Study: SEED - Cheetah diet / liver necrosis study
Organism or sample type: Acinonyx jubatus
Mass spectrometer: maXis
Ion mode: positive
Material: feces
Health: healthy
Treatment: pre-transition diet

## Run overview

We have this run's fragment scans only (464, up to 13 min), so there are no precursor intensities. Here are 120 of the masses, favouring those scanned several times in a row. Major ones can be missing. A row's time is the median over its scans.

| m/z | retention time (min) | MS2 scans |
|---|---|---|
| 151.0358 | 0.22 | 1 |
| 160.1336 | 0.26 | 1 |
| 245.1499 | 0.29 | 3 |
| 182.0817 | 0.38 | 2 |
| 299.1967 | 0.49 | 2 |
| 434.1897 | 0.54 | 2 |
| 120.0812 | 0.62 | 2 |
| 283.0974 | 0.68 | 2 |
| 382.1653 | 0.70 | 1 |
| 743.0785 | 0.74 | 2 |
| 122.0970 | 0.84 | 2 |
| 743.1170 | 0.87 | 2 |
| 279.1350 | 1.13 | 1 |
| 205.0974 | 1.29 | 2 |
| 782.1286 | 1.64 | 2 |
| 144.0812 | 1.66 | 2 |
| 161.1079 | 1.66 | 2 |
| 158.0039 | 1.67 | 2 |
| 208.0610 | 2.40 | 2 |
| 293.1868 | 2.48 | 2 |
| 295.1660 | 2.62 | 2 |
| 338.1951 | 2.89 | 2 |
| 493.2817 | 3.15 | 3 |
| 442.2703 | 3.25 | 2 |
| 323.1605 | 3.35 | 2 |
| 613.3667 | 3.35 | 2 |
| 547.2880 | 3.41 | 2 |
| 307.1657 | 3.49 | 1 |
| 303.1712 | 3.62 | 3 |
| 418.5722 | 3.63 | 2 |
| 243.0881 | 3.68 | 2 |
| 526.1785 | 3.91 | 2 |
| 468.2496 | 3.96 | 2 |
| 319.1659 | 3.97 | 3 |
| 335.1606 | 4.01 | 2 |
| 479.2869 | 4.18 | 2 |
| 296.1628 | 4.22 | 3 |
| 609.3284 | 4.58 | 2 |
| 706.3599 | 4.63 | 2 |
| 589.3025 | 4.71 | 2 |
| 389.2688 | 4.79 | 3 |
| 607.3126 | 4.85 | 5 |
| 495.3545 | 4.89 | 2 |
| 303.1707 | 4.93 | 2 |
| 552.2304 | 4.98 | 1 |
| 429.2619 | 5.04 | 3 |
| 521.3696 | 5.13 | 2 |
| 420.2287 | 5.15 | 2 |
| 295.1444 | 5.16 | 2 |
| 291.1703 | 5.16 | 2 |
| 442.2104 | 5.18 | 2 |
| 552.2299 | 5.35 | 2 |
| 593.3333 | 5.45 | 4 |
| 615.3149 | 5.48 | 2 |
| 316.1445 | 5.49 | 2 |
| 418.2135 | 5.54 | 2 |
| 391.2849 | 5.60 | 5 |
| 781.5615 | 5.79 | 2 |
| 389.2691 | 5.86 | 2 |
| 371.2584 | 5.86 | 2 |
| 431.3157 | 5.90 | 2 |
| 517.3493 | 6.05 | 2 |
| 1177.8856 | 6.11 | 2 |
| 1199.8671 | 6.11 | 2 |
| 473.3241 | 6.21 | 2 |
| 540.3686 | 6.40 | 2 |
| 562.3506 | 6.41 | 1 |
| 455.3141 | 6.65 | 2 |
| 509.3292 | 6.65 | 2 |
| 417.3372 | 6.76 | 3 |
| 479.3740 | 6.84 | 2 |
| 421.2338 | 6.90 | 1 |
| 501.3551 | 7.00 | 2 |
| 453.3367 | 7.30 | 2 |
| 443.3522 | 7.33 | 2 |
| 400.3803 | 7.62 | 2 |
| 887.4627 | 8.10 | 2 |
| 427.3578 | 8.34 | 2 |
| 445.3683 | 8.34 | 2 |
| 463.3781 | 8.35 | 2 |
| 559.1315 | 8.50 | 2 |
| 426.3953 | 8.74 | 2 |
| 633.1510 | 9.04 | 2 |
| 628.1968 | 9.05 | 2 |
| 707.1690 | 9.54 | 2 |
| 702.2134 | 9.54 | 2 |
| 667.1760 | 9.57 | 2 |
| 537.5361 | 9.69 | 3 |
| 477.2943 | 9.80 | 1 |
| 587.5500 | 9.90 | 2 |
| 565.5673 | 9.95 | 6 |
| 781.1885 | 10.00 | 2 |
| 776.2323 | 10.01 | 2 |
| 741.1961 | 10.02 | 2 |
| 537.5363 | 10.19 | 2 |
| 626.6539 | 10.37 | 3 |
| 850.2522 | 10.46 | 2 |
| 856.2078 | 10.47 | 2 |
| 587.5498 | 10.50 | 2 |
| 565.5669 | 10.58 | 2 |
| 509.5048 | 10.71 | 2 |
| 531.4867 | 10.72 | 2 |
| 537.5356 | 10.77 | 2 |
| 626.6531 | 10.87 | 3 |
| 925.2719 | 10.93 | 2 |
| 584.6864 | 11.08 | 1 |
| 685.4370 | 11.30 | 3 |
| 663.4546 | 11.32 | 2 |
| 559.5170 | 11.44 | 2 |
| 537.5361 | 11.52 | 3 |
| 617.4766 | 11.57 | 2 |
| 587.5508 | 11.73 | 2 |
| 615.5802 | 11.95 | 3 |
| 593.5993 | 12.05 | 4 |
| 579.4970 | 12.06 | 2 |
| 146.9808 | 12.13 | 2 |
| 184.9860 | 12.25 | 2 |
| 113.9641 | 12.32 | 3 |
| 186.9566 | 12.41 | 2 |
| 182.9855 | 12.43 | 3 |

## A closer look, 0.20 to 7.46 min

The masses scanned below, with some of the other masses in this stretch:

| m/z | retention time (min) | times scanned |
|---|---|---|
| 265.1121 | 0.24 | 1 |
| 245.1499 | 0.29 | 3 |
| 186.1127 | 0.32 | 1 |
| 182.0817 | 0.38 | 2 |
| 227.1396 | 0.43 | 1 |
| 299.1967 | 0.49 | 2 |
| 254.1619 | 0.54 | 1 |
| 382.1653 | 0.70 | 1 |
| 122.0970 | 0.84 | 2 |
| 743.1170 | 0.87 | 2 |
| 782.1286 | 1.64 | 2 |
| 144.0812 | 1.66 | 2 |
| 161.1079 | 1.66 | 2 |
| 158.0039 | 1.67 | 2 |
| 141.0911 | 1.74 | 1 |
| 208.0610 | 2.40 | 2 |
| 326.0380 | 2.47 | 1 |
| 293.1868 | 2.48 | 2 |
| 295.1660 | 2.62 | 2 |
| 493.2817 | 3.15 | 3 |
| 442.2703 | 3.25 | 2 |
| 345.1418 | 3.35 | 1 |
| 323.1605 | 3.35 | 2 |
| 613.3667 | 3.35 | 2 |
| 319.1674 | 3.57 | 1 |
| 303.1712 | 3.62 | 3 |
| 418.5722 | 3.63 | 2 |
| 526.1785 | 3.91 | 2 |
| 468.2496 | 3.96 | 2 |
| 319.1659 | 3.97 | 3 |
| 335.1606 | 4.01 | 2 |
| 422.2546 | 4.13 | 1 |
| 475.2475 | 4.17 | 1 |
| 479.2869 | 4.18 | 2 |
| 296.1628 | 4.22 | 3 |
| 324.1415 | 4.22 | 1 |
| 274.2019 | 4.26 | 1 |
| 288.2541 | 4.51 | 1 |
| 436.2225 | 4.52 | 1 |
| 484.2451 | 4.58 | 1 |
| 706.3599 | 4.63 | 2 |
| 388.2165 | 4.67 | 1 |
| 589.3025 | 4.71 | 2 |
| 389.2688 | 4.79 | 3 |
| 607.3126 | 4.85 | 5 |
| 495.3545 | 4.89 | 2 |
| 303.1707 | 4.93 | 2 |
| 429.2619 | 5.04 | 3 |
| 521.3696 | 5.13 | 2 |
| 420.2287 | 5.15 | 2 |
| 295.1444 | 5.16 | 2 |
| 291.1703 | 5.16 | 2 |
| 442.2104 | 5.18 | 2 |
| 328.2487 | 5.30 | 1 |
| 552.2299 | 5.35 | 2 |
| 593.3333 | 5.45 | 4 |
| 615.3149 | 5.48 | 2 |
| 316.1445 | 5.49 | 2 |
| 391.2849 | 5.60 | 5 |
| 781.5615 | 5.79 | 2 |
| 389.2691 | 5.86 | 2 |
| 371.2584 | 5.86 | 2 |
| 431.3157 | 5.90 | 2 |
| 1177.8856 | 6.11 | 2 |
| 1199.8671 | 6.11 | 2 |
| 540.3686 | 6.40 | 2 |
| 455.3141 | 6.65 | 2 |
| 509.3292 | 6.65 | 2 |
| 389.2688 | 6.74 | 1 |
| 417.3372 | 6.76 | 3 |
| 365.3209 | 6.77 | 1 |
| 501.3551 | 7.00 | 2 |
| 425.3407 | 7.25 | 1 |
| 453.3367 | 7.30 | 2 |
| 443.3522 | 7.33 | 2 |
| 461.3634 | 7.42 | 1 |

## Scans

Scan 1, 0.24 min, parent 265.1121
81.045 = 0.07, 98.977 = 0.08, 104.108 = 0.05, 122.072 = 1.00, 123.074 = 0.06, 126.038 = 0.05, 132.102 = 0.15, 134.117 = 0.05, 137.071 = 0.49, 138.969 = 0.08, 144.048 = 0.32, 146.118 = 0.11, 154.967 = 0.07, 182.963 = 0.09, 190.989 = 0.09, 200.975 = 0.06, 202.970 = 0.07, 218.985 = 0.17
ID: Composition C12H17N4OS+; not identified further. Confidence 1.00. Class: Diazines.
Peak assignments: 81.045 C4H5N2+; 122.072 C6H8N3+; 126.038 C6H8NS+; 137.071 C7H9N2O+; 144.048 C6H10NOS+

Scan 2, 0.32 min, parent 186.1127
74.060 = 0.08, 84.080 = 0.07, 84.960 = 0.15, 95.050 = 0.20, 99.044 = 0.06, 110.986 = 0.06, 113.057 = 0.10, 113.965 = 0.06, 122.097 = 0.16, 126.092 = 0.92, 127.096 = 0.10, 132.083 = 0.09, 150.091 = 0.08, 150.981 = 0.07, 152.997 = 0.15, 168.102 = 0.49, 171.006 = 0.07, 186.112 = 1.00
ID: Likely formula C9H15NO3 ([M+H]+, ion C9H16NO3+). Confidence 0.87.
Peak assignments: 74.060 C3H8NO+; 84.080 C5H10N+; 95.050 C6H7O+; 99.044 C5H7O2+; 122.097 C8H12N+; 126.092 C7H12NO+; 150.091 C9H12NO+; 168.102 C9H14NO2+; 186.112 precursor

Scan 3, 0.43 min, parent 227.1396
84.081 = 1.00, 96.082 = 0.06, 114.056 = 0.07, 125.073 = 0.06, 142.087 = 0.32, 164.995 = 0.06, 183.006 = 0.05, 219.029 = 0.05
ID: Tentative composition C11H19N2O3+. Confidence 0.87. Class: Carboxylic acids and derivatives.
Peak assignments: 84.081 C5H10N+; 114.056 C5H8NO2+; 142.087 C7H12NO2+

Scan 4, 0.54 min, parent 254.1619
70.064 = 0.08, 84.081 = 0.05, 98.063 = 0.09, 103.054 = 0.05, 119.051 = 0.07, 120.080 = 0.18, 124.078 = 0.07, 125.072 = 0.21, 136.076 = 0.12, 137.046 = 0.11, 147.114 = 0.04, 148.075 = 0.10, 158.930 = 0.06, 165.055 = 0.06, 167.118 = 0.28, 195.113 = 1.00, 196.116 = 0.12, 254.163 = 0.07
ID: [M+H]+ of C11H19N5O2; a weak lead is Verpacamide A, NC(N)=NCCCC1NC(=O)C2CCCN2C1=O or something close to it. Confidence 0.67.
Peak assignments: 84.081 C5H10N+; 103.054 C8H7+; 125.072 C6H9N2O+; 136.076 C8H10NO+; 137.046 C5H5N4O+; 147.114 C6H15N2O2+; 148.075 C9H10NO+; 167.118 C9H15N2O+; 195.113 C10H15N2O2+; 254.163 precursor

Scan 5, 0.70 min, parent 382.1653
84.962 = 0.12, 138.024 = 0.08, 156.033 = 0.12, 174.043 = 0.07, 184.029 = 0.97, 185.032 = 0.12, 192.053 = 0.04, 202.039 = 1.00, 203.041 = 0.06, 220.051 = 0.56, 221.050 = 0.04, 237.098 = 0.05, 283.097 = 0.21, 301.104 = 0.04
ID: Formula candidates: C14H28N3O7S+ 0.11.

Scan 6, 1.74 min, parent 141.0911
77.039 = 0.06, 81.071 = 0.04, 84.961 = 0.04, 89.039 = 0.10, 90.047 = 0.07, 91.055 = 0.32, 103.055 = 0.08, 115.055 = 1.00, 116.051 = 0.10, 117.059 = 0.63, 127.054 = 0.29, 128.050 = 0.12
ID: No confident match or formula.

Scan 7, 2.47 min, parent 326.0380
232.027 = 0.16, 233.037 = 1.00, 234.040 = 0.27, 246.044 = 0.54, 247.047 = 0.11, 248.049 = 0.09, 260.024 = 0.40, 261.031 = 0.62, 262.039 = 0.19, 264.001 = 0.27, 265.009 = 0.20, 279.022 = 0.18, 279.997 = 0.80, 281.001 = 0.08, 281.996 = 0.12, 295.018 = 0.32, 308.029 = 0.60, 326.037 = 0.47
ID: [M+H]+ of C11H11N5O3S2, probably Urothion, CSc1c(C(O)CO)sc2nc3nc(N)[nH]c(=O)c3nc12. Confidence 0.78.
Peak assignments: 246.044 C10H8N5OS+; 260.024 C10H6N5O2S+; 261.031 C10H7N5O2S+•; 262.039 C10H8N5O2S+; 264.001 C9H6N5OS2+ (piece *c1sc2nc3nc(N)[nH]c(=O)c3nc2c1SC); 265.009 C9H7N5OS2+•; 279.997 C9H6N5O2S2+; 308.029 C11H10N5O2S2+; 326.037 precursor
Structure candidates for C11H11N5O3S2 [M+H]+, most likely first: Urothion, CSc1c(C(O)CO)sc2nc3nc(N)[nH]c(=O)c3nc12: 78%; none of these: 22%

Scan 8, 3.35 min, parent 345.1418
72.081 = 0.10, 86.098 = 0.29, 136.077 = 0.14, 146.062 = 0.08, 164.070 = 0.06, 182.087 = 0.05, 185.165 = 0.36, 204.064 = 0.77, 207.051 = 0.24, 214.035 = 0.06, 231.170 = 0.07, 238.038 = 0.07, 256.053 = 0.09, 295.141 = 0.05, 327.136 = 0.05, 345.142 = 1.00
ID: Tentative composition C16H22N2NaO5+. Another ion of the same compound would help confirm this. Confidence 0.89.
Peak assignments: 72.081 C4H10N+; 204.064 C9H11NNaO3+; 207.051 C8H10NNaO4+•; 345.142 precursor

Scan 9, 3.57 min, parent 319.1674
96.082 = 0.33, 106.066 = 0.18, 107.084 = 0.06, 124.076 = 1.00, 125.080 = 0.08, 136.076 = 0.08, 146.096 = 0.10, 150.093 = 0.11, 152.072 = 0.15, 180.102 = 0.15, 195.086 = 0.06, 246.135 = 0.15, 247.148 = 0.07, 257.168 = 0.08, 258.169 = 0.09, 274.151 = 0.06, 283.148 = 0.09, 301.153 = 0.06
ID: Composition C17H23N2O4+; not identified further. A better scan would help confirm this. Confidence 0.90.
Peak assignments: 96.082 C6H10N+; 106.066 C7H8N+; 124.076 C7H10NO+; 136.076 C8H10NO+; 146.096 C10H12N+; 152.072 C8H10NO2+; 180.102 C10H14NO2+

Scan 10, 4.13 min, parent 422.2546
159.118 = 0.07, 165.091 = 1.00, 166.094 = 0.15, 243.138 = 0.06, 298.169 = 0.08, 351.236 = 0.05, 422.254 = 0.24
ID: Composition C23H36NO6+; not identified further. A better scan would help confirm this. Confidence 0.94.
Peak assignments: 159.118 C12H15+; 165.091 C10H13O2+; 243.138 C16H19O2+; 422.254 precursor

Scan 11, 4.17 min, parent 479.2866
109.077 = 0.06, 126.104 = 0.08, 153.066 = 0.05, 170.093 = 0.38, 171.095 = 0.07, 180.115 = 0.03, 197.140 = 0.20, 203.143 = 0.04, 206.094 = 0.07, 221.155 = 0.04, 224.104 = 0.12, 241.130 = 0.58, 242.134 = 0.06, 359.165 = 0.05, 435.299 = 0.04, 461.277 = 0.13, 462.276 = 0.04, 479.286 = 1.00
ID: Tentative composition C24H39N4O6+. Confidence 0.67.
Peak assignments: 126.104 C6H12N3+; 153.066 C7H9N2O2+; 170.093 C7H12N3O2+; 180.115 C9H14N3O+; 197.140 C9H17N4O+; 203.143 C14H19O+; 206.094 C10H12N3O2+; 221.155 C14H21O2+; 224.104 C10H14N3O3+; 241.130 C10H17N4O3+; 435.299 C23H39N4O4+; 461.277 C24H37N4O5+; 479.286 precursor

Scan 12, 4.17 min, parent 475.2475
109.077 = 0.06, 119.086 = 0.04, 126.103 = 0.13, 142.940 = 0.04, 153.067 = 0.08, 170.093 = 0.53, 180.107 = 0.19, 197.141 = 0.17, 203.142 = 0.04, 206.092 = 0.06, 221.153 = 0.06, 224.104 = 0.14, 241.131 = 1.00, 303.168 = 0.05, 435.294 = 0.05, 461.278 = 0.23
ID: By mass alone: 170.093 C7H12N3O2+, 109.077 C6H9N2+.

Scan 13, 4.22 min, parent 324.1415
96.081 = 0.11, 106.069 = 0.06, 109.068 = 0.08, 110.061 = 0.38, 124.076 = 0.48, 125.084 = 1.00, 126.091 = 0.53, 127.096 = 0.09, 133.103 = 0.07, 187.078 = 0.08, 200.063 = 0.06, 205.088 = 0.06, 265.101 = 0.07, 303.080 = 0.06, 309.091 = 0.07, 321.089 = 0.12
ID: By mass alone: 110.061 C6H8NO+, 96.081 C6H10N+.

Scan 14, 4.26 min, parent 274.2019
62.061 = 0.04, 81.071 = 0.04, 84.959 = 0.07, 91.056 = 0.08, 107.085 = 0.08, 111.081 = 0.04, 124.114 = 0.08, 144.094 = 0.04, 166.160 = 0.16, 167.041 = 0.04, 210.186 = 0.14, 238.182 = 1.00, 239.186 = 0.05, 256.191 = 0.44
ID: [M+H]+ of C14H27NO4; a weak lead is O=C(O)CCCCCCCCCCC(=O)NCCO or something close to it. Confidence 0.60.
Peak assignments: 62.061 C2H8NO+; 81.071 C6H9+; 111.081 C7H11O+; 166.160 C11H20N+; 210.186 C13H24NO+; 238.182 C14H24NO2+; 256.191 C14H26NO3+

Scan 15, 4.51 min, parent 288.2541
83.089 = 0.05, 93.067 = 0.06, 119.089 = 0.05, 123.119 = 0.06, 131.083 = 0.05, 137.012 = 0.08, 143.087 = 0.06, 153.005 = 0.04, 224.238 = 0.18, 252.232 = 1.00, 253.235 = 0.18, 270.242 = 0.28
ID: Tentative composition C16H34NO3+. This spectrum alone may not be enough to confirm it. Confidence 0.74.
Peak assignments: 224.238 C15H30N+; 252.232 C16H30NO+

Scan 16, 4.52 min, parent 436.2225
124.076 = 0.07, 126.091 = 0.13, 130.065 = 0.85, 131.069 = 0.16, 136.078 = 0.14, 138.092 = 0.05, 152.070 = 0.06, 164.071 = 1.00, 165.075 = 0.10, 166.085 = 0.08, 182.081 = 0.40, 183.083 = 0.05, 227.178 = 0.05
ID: Tentative composition C25H30N3O4+. A better scan would help confirm this. Confidence 0.54.
Peak assignments: 124.076 C7H10NO+; 130.065 C9H8N+; 138.092 C8H12NO+; 164.071 C9H10NO2+; 182.081 C9H12NO3+

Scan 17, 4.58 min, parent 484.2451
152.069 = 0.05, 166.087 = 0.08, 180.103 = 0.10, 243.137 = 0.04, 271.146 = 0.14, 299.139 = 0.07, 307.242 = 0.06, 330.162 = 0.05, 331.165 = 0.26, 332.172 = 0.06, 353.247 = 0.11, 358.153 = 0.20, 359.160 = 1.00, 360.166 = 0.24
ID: Composition C26H34N3O6+; not identified further. Confidence 0.92. Class: Tetrapyrroles and derivatives. A better scan would help confirm this.
Peak assignments: 166.087 C9H12NO2+; 180.103 C10H14NO2+; 271.146 C16H19N2O2+; 299.139 C17H19N2O3+; 307.242 C23H31+; 331.165 C18H23N2O4+; 353.247 C24H33O2+; 358.153 C19H22N2O5+•; 359.160 C19H23N2O5+

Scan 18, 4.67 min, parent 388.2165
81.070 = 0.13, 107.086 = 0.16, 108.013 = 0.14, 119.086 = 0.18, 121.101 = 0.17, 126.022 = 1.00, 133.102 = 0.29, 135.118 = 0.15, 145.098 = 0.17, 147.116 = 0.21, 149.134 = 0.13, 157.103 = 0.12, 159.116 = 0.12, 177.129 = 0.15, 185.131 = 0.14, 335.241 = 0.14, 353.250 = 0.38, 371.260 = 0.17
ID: By mass alone: 149.134 C11H17+, 135.118 C10H15+, 133.102 C10H13+, 121.101 C9H13+, 119.086 C9H11+, 107.086 C8H11+, 81.070 C6H9+.

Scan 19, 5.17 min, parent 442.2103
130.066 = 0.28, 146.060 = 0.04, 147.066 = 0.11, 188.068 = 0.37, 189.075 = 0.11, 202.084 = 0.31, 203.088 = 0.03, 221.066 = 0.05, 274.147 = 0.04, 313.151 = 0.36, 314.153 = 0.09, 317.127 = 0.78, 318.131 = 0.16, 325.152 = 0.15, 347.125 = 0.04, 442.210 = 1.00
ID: Likely formula C25H29N3O3 ([M+Na]+, ion C25H29N3NaO3+). Confidence 0.77.
Peak assignments: 130.066 C9H8N+; 146.060 C9H8NO+; 188.068 C9H11NNaO2+; 202.084 C10H13NNaO2+; 317.127 C18H18N2NaO2+; 325.152 C17H22N2NaO3+; 442.210 precursor

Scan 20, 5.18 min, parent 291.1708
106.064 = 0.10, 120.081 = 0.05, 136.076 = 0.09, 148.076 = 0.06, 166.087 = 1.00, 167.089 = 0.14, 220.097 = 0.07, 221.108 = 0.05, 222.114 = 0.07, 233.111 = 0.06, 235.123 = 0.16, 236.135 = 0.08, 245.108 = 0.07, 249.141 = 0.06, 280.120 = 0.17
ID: Tentative composition C16H23N2O3+. Confidence 0.59.
Peak assignments: 120.081 C8H10N+; 136.076 C8H10NO+; 148.076 C9H10NO+; 166.087 C9H12NO2+; 220.097 C12H14NO3+; 221.108 C15H13N2+; 222.114 C12H16NO3+

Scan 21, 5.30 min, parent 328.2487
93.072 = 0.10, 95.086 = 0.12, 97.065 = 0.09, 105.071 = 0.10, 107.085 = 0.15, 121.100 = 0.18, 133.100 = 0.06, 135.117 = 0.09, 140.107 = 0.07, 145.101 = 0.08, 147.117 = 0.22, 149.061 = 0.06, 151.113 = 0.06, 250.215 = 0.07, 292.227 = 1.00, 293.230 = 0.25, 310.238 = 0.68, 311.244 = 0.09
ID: A weak lead: NAE 16:2;O2, C18H33NO4, [M+H]+. Confidence 0.64.
Peak assignments: 95.086 C7H11+; 97.065 C6H9O+; 105.071 C8H9+; 107.085 C8H11+; 135.117 C10H15+; 140.107 C8H14NO+; 145.101 C11H13+; 147.117 C11H15+; 151.113 C10H15O+; 292.227 C18H30NO2+; 310.238 C18H32NO3+

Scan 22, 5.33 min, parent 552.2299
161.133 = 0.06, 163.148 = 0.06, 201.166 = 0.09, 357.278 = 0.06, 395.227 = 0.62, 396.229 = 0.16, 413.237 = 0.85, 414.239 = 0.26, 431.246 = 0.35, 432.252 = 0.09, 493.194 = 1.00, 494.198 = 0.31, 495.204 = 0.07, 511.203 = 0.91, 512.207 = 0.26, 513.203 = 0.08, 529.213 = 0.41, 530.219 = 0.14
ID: By mass alone: 163.148 C12H19+, 161.133 C12H17+.

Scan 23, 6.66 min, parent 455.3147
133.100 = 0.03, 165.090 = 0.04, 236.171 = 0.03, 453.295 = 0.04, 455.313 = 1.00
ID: Tentative composition C27H44NaO4+. A better scan would help confirm this. Confidence 0.76.
Peak assignments: 165.090 C8H14NaO2+; 455.313 precursor
Structure candidates for C27H44O4 [M+Na]+, most likely first: Calcitetrol, C=C1C(=CC=C2CCCC3(C)C2CCC3C(C)CCC(O)C(C)(C)O)CC(O)CC1O: 19%; none of these: 81%

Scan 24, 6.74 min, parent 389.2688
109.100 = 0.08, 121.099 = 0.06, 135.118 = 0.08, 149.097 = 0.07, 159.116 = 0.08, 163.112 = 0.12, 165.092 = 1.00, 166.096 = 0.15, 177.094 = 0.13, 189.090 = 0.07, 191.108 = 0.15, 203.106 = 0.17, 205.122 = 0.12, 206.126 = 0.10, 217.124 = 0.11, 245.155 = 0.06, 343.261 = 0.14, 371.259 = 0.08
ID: Likely formula C24H36O4 ([M+H]+, ion C24H37O4+). Confidence 0.87. Class: Prenol lipids.
Peak assignments: 135.118 C10H15+; 149.097 C10H13O+; 163.112 C11H15O+; 165.092 C10H13O2+; 191.108 C12H15O2+; 205.122 C13H17O2+; 217.124 C14H17O2+; 245.155 C16H21O2+; 371.259 C24H35O3+
Structure candidates for C24H36O4 [M+H]+, most likely first: CC(=CCCC(C)CCCC1(C)CCc2c(C)c(O)c(C)c(C)c2O1)C(=O)O (in silico): 15%; none of these: 85%

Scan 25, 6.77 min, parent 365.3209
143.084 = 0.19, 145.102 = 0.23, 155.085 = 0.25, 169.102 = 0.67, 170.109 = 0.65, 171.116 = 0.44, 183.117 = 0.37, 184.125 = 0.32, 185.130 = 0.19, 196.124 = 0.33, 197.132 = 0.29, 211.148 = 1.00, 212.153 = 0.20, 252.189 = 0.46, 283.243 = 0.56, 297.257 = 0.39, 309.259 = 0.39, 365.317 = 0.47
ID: Tentative composition C27H41+. Confidence 0.75.
Peak assignments: 145.102 C11H13+; 155.085 C12H11+; 169.102 C13H13+; 170.109 C13H14+•; 183.117 C14H15+; 184.125 C14H16+•; 196.124 C15H16+•; 197.132 C15H17+; 211.148 C16H19+; 252.189 C19H24+•; 283.243 C21H31+; 309.259 C23H33+
Structure candidates, most likely first: Cc1cc2c(c3c1C(C(C)CCCC(C)C)CC3)CCC1CC(O)CCC21C as [M+H-H2O]+: 9%; Cc1c2c(cc3c1CCC1(C)C3CCC1C(C)CCCC(C)C)C=CCC2 as [M+H]+: 5%; none of these: 86%

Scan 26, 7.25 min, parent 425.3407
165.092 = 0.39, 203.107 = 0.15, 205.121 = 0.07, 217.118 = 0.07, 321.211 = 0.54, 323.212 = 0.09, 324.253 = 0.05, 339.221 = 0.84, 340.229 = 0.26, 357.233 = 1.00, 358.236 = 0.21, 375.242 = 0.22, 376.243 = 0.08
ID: Tentative composition C29H45O2+. Much of the strong signal is not assigned to this ion.

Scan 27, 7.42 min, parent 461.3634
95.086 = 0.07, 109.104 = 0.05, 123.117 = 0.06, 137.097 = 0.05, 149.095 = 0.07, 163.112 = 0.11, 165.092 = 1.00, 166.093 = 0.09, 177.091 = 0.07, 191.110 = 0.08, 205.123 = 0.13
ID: Likely formula C29H48O4 ([M+H]+, ion C29H49O4+). Confidence 0.83.
Peak assignments: 95.086 C7H11+; 123.117 C9H15+; 137.097 C9H13O+; 163.112 C11H15O+; 165.092 C10H13O2+; 177.091 C11H13O2+; 205.123 C13H17O2+
Structure candidates for C29H48O4 [M+H]+, most likely first: 13'-carboxy-alpha-tocopherol, Cc1c(C)c2c(c(C)c1O)CCC(C)(CCCC(C)CCCC(C)CCCC(C)C(=O)O)O2: 55%; none of these: 45%

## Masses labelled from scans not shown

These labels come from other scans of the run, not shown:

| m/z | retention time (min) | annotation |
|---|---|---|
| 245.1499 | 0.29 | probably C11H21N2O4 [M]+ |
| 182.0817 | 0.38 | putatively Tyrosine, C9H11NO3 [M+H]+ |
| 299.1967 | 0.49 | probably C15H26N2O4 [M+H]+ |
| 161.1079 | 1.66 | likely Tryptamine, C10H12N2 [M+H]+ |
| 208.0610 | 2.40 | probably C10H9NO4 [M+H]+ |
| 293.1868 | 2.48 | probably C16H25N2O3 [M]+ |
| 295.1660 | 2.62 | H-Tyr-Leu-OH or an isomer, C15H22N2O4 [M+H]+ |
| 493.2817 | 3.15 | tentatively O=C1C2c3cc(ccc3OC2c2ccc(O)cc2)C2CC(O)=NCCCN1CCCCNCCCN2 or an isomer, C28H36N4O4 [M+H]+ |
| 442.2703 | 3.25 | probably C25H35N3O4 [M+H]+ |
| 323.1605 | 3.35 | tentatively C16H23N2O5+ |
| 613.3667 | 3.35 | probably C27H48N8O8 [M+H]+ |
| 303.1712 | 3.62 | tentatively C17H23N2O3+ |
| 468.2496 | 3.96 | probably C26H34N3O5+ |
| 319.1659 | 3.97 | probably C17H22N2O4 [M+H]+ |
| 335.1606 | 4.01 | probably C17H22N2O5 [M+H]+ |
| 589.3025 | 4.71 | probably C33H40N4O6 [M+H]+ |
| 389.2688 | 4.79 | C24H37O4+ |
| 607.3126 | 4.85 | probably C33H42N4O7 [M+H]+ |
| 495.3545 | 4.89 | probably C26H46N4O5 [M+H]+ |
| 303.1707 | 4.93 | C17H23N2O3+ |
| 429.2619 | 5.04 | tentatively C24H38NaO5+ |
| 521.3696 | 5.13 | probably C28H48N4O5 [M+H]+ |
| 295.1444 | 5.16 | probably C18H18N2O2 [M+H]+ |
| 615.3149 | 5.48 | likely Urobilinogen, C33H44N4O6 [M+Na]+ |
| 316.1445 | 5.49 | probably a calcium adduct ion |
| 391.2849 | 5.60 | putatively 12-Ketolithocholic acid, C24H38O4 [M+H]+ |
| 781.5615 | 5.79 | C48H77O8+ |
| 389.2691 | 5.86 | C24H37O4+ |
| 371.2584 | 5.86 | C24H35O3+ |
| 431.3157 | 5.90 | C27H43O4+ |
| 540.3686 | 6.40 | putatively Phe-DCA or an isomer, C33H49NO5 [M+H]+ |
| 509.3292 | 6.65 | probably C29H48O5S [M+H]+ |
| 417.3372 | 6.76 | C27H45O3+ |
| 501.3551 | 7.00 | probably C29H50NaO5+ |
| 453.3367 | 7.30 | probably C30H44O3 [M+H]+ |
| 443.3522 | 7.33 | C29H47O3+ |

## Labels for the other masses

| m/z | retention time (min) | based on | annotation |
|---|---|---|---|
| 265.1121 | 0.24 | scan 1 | C12H17N4OS+ |
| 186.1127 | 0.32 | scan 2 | probably C9H15NO3 [M+H]+ |
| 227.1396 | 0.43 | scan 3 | tentatively C11H19N2O3+ |
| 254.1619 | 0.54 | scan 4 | tentatively Verpacamide A or an isomer, C11H19N5O2 [M+H]+ |
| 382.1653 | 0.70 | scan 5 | unknown |
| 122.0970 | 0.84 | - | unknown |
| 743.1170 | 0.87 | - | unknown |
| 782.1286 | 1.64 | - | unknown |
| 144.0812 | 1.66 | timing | probably [M+H-NH3]+ of the molecule that gives 161.1079 (likely Tryptamine) |
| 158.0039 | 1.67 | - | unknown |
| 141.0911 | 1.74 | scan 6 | unknown |
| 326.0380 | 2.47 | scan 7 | likely Urothion, C11H11N5O3S2 [M+H]+ |
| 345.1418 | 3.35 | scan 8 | tentatively C16H22N2NaO5+ |
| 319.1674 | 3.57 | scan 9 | probably C17H23N2O4+ |
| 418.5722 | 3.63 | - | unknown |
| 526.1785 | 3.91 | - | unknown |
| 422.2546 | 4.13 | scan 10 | probably C23H36NO6+ |
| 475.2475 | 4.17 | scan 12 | unknown |
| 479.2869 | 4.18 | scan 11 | tentatively C24H39N4O6+ |
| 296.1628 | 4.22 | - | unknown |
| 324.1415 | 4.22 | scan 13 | unknown |
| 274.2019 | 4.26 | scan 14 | tentatively O=C(O)CCCCCCCCCCC(=O)NCCO or an isomer, C14H27NO4 [M+H]+ |
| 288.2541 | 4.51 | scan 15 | tentatively C16H34NO3+ |
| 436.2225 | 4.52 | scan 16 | tentatively C25H30N3O4+ |
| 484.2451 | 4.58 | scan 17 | probably C26H34N3O6+ |
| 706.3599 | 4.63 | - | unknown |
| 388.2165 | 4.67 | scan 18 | unknown |
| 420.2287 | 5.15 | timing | probably [M+H]+ of the molecule that gives 442.2104 (C25H29N3O3) |
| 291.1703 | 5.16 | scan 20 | tentatively C16H23N2O3+ |
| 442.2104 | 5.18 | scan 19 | probably C25H29N3O3 [M+Na]+ |
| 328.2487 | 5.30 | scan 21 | tentatively NAE 16:2;O2, C18H33NO4 [M+H]+ |
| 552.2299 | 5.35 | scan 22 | unknown |
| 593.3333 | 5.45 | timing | probably [M+H]+ of the molecule that gives 615.3149 (likely Urobilinogen) |
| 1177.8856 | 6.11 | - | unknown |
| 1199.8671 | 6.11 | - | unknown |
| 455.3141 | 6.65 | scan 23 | tentatively C27H44NaO4+ |
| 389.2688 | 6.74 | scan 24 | probably C24H36O4 [M+H]+ |
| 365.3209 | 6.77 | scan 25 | tentatively C27H41+ |
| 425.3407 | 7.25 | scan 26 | tentatively C29H45O2+ (the spectrum may be mixed) |
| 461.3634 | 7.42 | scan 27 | probably C29H48O4 [M+H]+ |

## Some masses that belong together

- At 1.66 min, 2 masses probably come from one molecule, likely Tryptamine (C10H12N2): 161.1079 [M+H]+ and 144.0812 [M+H-NH3]+.
- At 5.18 min, 2 masses probably come from one molecule, C25H29N3O3: 442.2104 [M+Na]+ and 420.2287 [M+H]+.
- At 5.48 min, 2 masses probably come from one molecule, likely Urobilinogen (C33H44N4O6): 615.3149 [M+Na]+ and 593.3333 [M+H]+.